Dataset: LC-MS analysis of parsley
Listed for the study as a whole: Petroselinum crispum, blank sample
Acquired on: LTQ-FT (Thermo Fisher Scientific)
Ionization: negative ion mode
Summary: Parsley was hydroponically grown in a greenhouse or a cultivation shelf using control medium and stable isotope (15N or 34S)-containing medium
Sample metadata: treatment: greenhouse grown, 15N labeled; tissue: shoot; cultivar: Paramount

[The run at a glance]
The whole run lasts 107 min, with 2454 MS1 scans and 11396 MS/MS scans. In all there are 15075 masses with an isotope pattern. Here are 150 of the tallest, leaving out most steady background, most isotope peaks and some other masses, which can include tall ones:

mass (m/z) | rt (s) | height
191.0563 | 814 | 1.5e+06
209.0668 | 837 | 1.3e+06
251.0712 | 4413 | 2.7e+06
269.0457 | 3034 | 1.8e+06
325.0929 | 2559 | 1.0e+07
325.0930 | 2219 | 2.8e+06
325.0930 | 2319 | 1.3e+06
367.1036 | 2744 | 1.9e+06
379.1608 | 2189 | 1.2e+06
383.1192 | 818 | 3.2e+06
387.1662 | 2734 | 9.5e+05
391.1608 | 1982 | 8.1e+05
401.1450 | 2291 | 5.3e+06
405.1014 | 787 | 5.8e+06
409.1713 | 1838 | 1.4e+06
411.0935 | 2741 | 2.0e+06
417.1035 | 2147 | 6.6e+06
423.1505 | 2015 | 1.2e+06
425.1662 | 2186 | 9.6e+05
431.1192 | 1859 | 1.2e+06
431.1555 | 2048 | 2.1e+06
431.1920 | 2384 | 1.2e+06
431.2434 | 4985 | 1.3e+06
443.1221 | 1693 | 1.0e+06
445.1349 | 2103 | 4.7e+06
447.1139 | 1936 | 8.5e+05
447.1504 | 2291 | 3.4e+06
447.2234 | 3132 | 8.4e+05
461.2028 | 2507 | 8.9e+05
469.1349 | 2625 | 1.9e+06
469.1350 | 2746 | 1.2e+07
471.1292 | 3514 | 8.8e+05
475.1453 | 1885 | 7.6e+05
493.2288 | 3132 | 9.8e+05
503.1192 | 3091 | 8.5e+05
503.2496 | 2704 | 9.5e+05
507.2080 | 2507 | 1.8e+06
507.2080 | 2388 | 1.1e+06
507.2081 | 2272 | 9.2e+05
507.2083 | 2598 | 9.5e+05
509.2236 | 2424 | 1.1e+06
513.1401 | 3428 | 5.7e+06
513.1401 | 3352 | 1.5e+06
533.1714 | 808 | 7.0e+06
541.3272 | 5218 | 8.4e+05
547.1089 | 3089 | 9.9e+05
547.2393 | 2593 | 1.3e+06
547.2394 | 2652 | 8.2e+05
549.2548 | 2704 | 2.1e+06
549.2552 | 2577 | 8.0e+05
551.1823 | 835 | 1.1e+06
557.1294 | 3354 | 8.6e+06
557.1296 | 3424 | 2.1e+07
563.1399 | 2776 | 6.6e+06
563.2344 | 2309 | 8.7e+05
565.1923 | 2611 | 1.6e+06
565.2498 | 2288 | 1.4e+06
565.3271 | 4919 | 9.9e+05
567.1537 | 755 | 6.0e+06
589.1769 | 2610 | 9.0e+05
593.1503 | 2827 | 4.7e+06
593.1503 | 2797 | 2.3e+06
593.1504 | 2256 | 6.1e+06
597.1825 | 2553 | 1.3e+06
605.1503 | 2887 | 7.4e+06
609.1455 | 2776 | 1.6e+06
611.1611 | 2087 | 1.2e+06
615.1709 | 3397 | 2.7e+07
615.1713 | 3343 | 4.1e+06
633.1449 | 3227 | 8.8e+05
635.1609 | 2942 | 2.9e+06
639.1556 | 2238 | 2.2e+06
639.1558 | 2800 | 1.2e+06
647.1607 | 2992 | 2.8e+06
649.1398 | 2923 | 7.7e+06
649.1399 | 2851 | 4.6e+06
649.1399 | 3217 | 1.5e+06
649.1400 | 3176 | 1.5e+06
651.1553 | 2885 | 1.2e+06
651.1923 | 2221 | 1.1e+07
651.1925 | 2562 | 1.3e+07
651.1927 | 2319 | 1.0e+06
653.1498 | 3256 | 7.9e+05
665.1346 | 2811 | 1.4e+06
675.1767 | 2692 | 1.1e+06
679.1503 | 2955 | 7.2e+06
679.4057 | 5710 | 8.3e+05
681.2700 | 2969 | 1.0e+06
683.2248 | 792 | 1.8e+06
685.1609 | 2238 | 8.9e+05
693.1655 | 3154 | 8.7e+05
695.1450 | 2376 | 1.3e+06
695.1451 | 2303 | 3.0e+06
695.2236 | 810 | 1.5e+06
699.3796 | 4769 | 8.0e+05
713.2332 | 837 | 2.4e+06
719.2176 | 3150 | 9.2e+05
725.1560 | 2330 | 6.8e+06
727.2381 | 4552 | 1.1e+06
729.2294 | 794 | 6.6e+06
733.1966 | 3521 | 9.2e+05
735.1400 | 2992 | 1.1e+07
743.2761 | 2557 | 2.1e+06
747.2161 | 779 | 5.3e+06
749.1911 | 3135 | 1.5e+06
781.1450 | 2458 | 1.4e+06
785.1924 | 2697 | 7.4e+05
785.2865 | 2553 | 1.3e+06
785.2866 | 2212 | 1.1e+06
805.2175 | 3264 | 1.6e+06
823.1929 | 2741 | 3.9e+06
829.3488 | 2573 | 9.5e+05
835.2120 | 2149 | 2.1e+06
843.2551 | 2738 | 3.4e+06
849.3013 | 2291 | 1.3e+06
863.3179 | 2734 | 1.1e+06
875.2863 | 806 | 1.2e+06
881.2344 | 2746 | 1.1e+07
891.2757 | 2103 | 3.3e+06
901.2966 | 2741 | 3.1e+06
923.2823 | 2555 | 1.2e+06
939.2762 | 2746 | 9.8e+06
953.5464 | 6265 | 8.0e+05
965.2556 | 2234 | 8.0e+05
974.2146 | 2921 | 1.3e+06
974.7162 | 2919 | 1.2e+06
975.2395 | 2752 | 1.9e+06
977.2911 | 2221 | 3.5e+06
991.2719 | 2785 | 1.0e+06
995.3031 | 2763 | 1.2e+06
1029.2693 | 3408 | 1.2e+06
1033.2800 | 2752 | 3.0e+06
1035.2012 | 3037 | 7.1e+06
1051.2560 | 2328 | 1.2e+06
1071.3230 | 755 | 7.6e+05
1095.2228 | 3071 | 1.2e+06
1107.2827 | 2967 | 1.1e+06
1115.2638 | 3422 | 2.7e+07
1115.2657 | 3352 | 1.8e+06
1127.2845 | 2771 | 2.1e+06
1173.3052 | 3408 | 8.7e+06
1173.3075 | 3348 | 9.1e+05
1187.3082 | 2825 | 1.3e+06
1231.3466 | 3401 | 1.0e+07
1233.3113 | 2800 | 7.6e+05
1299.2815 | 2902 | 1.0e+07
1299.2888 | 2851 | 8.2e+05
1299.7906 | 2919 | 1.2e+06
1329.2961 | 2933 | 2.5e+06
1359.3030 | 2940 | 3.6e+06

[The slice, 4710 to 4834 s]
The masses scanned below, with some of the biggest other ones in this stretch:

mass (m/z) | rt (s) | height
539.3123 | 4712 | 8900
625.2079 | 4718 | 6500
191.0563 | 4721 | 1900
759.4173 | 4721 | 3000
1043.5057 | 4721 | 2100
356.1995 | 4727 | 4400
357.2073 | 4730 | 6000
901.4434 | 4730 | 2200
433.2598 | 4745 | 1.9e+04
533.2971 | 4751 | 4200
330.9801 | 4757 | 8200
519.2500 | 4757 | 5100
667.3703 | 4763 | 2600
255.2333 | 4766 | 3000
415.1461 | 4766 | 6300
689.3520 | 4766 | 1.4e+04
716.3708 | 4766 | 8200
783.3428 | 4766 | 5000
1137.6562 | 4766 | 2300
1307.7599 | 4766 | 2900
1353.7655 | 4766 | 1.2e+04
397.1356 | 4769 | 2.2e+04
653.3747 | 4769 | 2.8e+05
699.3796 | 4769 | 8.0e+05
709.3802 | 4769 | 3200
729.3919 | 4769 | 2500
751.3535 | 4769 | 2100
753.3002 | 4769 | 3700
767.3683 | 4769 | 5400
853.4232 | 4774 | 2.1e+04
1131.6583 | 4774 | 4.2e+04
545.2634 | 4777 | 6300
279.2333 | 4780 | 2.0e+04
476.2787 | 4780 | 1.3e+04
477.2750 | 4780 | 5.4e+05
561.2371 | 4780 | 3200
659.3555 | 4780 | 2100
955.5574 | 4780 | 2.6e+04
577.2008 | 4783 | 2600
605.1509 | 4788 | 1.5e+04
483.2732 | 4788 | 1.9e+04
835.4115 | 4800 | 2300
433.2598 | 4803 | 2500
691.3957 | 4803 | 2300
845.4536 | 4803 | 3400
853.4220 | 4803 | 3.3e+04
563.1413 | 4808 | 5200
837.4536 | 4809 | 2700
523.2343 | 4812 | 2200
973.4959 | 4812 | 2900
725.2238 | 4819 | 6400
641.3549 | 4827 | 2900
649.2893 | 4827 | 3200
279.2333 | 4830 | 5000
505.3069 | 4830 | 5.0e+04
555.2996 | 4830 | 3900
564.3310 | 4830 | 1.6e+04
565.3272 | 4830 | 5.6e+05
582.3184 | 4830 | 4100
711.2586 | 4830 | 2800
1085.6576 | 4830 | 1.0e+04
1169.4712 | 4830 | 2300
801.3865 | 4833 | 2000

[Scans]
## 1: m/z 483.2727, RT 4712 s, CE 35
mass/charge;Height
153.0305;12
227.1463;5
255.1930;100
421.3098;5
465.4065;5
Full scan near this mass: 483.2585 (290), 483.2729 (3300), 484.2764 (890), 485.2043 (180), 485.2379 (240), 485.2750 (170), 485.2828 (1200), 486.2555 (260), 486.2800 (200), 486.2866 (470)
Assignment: Not annotated.

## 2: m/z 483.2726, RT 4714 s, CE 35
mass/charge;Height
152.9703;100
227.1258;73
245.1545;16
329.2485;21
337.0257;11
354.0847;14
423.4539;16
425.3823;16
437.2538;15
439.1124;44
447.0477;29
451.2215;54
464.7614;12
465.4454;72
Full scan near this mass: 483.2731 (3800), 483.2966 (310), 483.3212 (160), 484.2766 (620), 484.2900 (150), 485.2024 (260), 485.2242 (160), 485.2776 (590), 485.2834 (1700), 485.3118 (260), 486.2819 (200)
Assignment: Tentative composition C22H44O9P-. This scan alone may not settle the call. Some main peaks are unassigned, so the spectrum may be mixed.

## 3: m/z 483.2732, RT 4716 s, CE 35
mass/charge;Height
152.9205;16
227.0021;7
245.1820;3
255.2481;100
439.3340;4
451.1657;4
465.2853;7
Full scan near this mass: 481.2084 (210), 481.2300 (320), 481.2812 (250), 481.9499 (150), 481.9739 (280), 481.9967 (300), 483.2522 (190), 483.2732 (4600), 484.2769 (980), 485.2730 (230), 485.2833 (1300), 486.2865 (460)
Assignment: Tentative composition C22H44O9P-. This scan alone may not settle the call. Some main peaks are unassigned, so the spectrum may be mixed.

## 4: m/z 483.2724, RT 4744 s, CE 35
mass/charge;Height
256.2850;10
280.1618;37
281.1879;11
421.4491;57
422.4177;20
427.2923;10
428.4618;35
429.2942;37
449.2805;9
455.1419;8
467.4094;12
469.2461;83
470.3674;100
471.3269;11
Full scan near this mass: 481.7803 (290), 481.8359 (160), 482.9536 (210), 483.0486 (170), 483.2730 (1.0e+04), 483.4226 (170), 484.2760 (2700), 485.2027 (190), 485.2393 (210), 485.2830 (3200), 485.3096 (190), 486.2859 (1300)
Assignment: Tentative composition C22H44O9P-. This scan alone may not settle the call. Some main peaks are unassigned, so the spectrum may be mixed.

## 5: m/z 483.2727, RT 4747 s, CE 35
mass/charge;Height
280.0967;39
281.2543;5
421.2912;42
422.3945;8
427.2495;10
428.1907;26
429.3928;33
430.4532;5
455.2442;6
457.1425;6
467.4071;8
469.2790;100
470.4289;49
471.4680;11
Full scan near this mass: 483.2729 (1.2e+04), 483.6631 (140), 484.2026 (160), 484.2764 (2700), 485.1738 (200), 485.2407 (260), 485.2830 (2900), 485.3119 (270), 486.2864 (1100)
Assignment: Tentative composition C22H44O9P-. This scan alone may not settle the call. Some main peaks are unassigned, so the spectrum may be mixed.

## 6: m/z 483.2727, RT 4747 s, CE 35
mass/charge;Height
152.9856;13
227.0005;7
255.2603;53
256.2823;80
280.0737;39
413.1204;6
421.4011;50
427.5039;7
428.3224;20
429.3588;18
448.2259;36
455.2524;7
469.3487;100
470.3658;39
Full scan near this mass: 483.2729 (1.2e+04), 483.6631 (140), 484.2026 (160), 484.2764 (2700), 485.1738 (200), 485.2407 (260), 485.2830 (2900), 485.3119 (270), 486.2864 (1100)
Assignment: Tentative composition C22H44O9P-. This scan alone may not settle the call. Some main peaks are unassigned, so the spectrum may be mixed.

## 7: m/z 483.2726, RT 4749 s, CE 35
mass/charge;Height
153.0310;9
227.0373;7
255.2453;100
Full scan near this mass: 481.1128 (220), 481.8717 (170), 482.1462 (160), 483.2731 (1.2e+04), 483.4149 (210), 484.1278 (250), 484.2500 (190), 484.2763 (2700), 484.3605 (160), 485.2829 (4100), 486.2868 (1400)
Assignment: Tentative composition C22H44O9P-. This scan alone may not settle the call. Some main peaks are unassigned, so the spectrum may be mixed.

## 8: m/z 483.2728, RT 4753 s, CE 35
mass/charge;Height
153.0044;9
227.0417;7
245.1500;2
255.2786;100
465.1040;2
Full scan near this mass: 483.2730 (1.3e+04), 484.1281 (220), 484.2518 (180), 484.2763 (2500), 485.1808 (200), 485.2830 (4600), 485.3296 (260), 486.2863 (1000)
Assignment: Tentative composition C22H44O9P-. Some main peaks are unassigned, so the spectrum may be mixed.

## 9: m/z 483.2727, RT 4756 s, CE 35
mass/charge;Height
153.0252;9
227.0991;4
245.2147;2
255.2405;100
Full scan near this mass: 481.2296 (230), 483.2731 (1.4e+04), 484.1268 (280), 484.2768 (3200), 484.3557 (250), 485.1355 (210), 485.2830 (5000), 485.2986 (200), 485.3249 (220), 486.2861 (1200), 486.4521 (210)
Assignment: Tentative composition C22H44O9P-. This scan alone may not settle the call. Some main peaks are unassigned, so the spectrum may be mixed.

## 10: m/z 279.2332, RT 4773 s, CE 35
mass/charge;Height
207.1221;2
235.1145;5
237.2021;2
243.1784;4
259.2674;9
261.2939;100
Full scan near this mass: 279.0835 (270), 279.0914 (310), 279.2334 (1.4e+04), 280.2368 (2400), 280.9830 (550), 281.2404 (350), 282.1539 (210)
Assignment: Tentative composition C18H31O2-. Some main peaks are unassigned, so the spectrum may be mixed.

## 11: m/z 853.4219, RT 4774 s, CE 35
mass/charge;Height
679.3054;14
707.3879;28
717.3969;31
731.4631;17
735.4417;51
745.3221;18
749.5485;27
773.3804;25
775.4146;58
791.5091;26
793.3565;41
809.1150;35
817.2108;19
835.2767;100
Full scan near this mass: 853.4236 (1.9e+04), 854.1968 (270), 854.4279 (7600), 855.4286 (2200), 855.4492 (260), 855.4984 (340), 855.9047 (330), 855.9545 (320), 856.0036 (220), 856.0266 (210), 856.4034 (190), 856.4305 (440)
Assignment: Tentative composition C43H65O17-. This scan alone may not settle the call. Some main peaks are unassigned, so the spectrum may be mixed.

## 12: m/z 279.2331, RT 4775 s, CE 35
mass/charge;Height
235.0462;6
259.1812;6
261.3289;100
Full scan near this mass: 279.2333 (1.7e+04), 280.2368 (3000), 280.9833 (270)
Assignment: Tentative composition C18H31O2-. Some main peaks are unassigned, so the spectrum may be mixed.

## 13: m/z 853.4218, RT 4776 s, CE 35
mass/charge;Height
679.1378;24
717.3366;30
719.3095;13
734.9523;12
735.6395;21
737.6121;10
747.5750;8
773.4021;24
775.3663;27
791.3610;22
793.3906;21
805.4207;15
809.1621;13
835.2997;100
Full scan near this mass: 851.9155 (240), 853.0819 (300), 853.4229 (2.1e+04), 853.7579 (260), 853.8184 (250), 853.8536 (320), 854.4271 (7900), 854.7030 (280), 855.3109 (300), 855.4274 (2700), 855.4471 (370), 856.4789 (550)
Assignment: Tentative composition C43H65O17-. This scan alone may not settle the call. Some main peaks are unassigned, so the spectrum may be mixed.

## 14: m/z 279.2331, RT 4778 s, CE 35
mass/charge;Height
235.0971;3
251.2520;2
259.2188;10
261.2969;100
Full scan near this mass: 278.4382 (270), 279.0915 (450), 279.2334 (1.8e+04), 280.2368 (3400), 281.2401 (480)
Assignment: Tentative composition C18H31O2-. This scan alone may not settle the call. Some main peaks are unassigned, so the spectrum may be mixed.

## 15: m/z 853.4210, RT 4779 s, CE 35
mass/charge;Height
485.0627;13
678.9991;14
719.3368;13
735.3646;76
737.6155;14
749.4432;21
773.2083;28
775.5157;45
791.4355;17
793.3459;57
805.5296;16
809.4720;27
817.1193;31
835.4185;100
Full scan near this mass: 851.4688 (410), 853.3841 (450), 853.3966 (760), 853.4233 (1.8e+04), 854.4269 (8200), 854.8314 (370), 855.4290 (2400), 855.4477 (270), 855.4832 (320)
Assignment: Tentative composition C43H65O17-. This scan alone may not settle the call. Some main peaks are unassigned, so the spectrum may be mixed.

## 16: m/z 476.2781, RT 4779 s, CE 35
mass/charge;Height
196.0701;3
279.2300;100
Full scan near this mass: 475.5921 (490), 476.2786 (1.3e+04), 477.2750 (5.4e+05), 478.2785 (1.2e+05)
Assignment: Tentative composition C23H43NO7P-. This scan alone may not settle the call.

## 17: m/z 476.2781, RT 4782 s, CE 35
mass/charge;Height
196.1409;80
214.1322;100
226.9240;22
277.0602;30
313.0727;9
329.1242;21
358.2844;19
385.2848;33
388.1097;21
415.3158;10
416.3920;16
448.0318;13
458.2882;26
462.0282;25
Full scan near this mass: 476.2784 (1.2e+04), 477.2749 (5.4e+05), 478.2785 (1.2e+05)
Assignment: Tentative composition C23H43NO7P-. This scan alone may not settle the call. Some main peaks are unassigned, so the spectrum may be mixed.

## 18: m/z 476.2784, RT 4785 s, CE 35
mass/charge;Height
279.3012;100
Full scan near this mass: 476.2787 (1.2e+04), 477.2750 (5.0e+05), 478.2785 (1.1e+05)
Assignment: Tentative composition C23H43NO7P-. This scan alone may not settle the call.

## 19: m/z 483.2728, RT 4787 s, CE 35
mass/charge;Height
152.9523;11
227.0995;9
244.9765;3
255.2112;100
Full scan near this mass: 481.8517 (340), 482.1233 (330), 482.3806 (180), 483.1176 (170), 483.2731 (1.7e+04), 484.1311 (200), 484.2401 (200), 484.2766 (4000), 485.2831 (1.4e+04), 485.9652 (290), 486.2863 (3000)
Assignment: Tentative composition C22H44O9P-.
Peak formulas, by exact mass:
  m/z 255.2112 C19H27-

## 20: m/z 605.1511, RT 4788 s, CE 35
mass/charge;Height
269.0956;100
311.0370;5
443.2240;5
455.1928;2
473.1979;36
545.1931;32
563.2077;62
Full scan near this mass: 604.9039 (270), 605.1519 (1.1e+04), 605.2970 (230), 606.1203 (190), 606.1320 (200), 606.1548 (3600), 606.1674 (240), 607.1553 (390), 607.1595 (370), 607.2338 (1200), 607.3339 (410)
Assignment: The ion is C28H29O15-. This scan alone may not settle the call. Some main peaks are unassigned, so the spectrum may be mixed.

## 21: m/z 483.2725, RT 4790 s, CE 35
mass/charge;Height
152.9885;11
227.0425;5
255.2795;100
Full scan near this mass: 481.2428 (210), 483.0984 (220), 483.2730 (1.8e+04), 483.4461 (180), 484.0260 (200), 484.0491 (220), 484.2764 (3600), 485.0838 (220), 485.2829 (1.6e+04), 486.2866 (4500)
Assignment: Tentative composition C22H44O9P-. This scan alone may not settle the call. Some main peaks are unassigned, so the spectrum may be mixed.

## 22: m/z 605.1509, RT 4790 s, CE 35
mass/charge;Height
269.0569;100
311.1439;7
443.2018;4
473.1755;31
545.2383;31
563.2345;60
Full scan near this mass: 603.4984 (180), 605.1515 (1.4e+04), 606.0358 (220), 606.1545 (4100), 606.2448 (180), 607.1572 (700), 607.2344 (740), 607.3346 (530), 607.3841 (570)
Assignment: Tentative composition C28H29O15-. This scan alone may not settle the call. Some main peaks are unassigned, so the spectrum may be mixed.

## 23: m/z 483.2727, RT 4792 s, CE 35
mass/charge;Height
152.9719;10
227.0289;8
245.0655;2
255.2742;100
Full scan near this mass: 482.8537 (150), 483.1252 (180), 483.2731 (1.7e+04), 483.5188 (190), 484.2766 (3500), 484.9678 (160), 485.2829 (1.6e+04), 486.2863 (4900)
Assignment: Tentative composition C22H44O9P-. Some main peaks are unassigned, so the spectrum may be mixed.

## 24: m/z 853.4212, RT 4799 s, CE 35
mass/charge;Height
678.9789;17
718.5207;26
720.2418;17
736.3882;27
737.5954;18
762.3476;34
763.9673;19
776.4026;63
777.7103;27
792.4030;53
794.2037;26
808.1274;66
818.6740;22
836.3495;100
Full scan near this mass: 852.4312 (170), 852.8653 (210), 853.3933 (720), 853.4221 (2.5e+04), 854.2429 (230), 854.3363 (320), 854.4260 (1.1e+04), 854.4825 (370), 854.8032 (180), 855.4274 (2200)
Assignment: Tentative composition C43H65O17-. Some main peaks are unassigned, so the spectrum may be mixed.

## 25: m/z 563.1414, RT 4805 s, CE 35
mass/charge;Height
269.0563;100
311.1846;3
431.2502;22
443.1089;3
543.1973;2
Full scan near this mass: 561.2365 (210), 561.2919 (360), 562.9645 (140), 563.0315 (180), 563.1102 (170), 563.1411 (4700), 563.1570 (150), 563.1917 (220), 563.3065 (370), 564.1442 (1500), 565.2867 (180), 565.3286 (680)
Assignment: The ion is C26H27O14-. This scan alone may not settle the call. Some main peaks are unassigned, so the spectrum may be mixed.

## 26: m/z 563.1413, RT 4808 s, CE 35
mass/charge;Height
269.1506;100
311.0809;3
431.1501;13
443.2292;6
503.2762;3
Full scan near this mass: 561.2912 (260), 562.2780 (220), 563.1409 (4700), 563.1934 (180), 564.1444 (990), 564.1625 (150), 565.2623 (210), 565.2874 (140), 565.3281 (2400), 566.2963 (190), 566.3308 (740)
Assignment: The ion is C26H27O14-. This scan alone may not settle the call. Some main peaks are unassigned, so the spectrum may be mixed.

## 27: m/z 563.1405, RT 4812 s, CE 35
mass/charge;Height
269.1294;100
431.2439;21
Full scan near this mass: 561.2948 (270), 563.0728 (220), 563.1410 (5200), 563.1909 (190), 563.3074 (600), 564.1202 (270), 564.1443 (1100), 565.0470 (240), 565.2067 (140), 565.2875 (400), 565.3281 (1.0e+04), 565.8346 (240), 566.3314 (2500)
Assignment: Tentative composition C26H27O14-. This scan alone may not settle the call. Some main peaks are unassigned, so the spectrum may be mixed.

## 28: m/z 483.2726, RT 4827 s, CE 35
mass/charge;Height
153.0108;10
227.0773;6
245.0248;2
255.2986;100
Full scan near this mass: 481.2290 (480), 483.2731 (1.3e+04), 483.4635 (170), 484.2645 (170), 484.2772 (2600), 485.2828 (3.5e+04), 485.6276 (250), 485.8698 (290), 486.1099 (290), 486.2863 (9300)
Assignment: Tentative composition C22H44O9P-. Some main peaks are unassigned, so the spectrum may be mixed.

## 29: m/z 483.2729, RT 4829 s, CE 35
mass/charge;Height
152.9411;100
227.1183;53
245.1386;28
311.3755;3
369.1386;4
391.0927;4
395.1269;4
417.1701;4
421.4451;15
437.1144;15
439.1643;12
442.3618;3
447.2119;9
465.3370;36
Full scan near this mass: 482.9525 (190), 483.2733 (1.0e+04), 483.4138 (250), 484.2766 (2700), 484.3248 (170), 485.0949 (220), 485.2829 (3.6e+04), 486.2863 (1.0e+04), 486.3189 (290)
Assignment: Tentative composition C22H44O9P-. This scan alone may not settle the call. Some main peaks are unassigned, so the spectrum may be mixed.

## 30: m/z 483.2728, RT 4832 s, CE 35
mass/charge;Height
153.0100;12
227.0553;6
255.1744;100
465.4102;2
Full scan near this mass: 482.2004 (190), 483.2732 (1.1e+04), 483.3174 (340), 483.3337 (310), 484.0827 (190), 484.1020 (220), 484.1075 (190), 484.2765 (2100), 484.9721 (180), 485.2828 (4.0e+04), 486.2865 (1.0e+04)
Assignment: A weak lead: LPG 16:0, C22H45O9P, [M-H]-. This scan alone may not settle the call.
Peak formulas, by exact mass:
  m/z 255.1744 C18H23O-
  m/z 227.0553 C10H11O6-

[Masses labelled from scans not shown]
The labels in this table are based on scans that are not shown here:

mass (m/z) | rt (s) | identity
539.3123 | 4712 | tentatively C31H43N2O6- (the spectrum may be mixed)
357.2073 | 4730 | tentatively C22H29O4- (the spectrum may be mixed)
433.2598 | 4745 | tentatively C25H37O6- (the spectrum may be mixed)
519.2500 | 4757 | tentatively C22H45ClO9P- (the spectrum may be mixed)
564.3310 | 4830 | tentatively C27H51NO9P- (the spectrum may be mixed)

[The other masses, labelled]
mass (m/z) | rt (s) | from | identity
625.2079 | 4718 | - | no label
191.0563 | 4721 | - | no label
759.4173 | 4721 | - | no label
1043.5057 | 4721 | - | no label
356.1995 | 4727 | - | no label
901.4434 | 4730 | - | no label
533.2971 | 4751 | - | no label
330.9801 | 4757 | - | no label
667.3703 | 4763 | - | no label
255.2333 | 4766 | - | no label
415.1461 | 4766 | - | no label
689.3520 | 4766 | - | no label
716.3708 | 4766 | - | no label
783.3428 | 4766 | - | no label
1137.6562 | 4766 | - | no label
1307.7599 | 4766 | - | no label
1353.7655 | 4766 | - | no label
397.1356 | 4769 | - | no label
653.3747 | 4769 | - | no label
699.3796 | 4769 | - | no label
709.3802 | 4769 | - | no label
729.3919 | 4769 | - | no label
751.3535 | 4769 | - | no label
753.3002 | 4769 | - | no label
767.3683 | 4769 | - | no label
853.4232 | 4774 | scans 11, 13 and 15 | tentatively C43H65O17- (the spectrum may be mixed)
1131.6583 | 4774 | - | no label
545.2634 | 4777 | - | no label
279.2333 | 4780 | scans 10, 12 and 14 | tentatively C18H31O2- (the spectrum may be mixed)
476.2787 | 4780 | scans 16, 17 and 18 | tentatively C23H43NO7P-
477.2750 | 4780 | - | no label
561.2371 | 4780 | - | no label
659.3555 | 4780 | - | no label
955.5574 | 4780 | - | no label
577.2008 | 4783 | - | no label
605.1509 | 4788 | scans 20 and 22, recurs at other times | probably C28H29O15- (the spectrum may be mixed) (perhaps background, or a peak's tail)
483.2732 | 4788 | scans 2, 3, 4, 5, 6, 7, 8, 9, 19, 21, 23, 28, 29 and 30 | tentatively LPG 16:0, C22H45O9P [M-H]-
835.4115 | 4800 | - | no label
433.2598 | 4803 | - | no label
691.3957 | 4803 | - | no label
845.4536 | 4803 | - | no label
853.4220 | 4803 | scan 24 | tentatively C43H65O17- (the spectrum may be mixed)
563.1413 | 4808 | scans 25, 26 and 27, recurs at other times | probably C26H27O14- (the spectrum may be mixed) (perhaps background, or a peak's tail)
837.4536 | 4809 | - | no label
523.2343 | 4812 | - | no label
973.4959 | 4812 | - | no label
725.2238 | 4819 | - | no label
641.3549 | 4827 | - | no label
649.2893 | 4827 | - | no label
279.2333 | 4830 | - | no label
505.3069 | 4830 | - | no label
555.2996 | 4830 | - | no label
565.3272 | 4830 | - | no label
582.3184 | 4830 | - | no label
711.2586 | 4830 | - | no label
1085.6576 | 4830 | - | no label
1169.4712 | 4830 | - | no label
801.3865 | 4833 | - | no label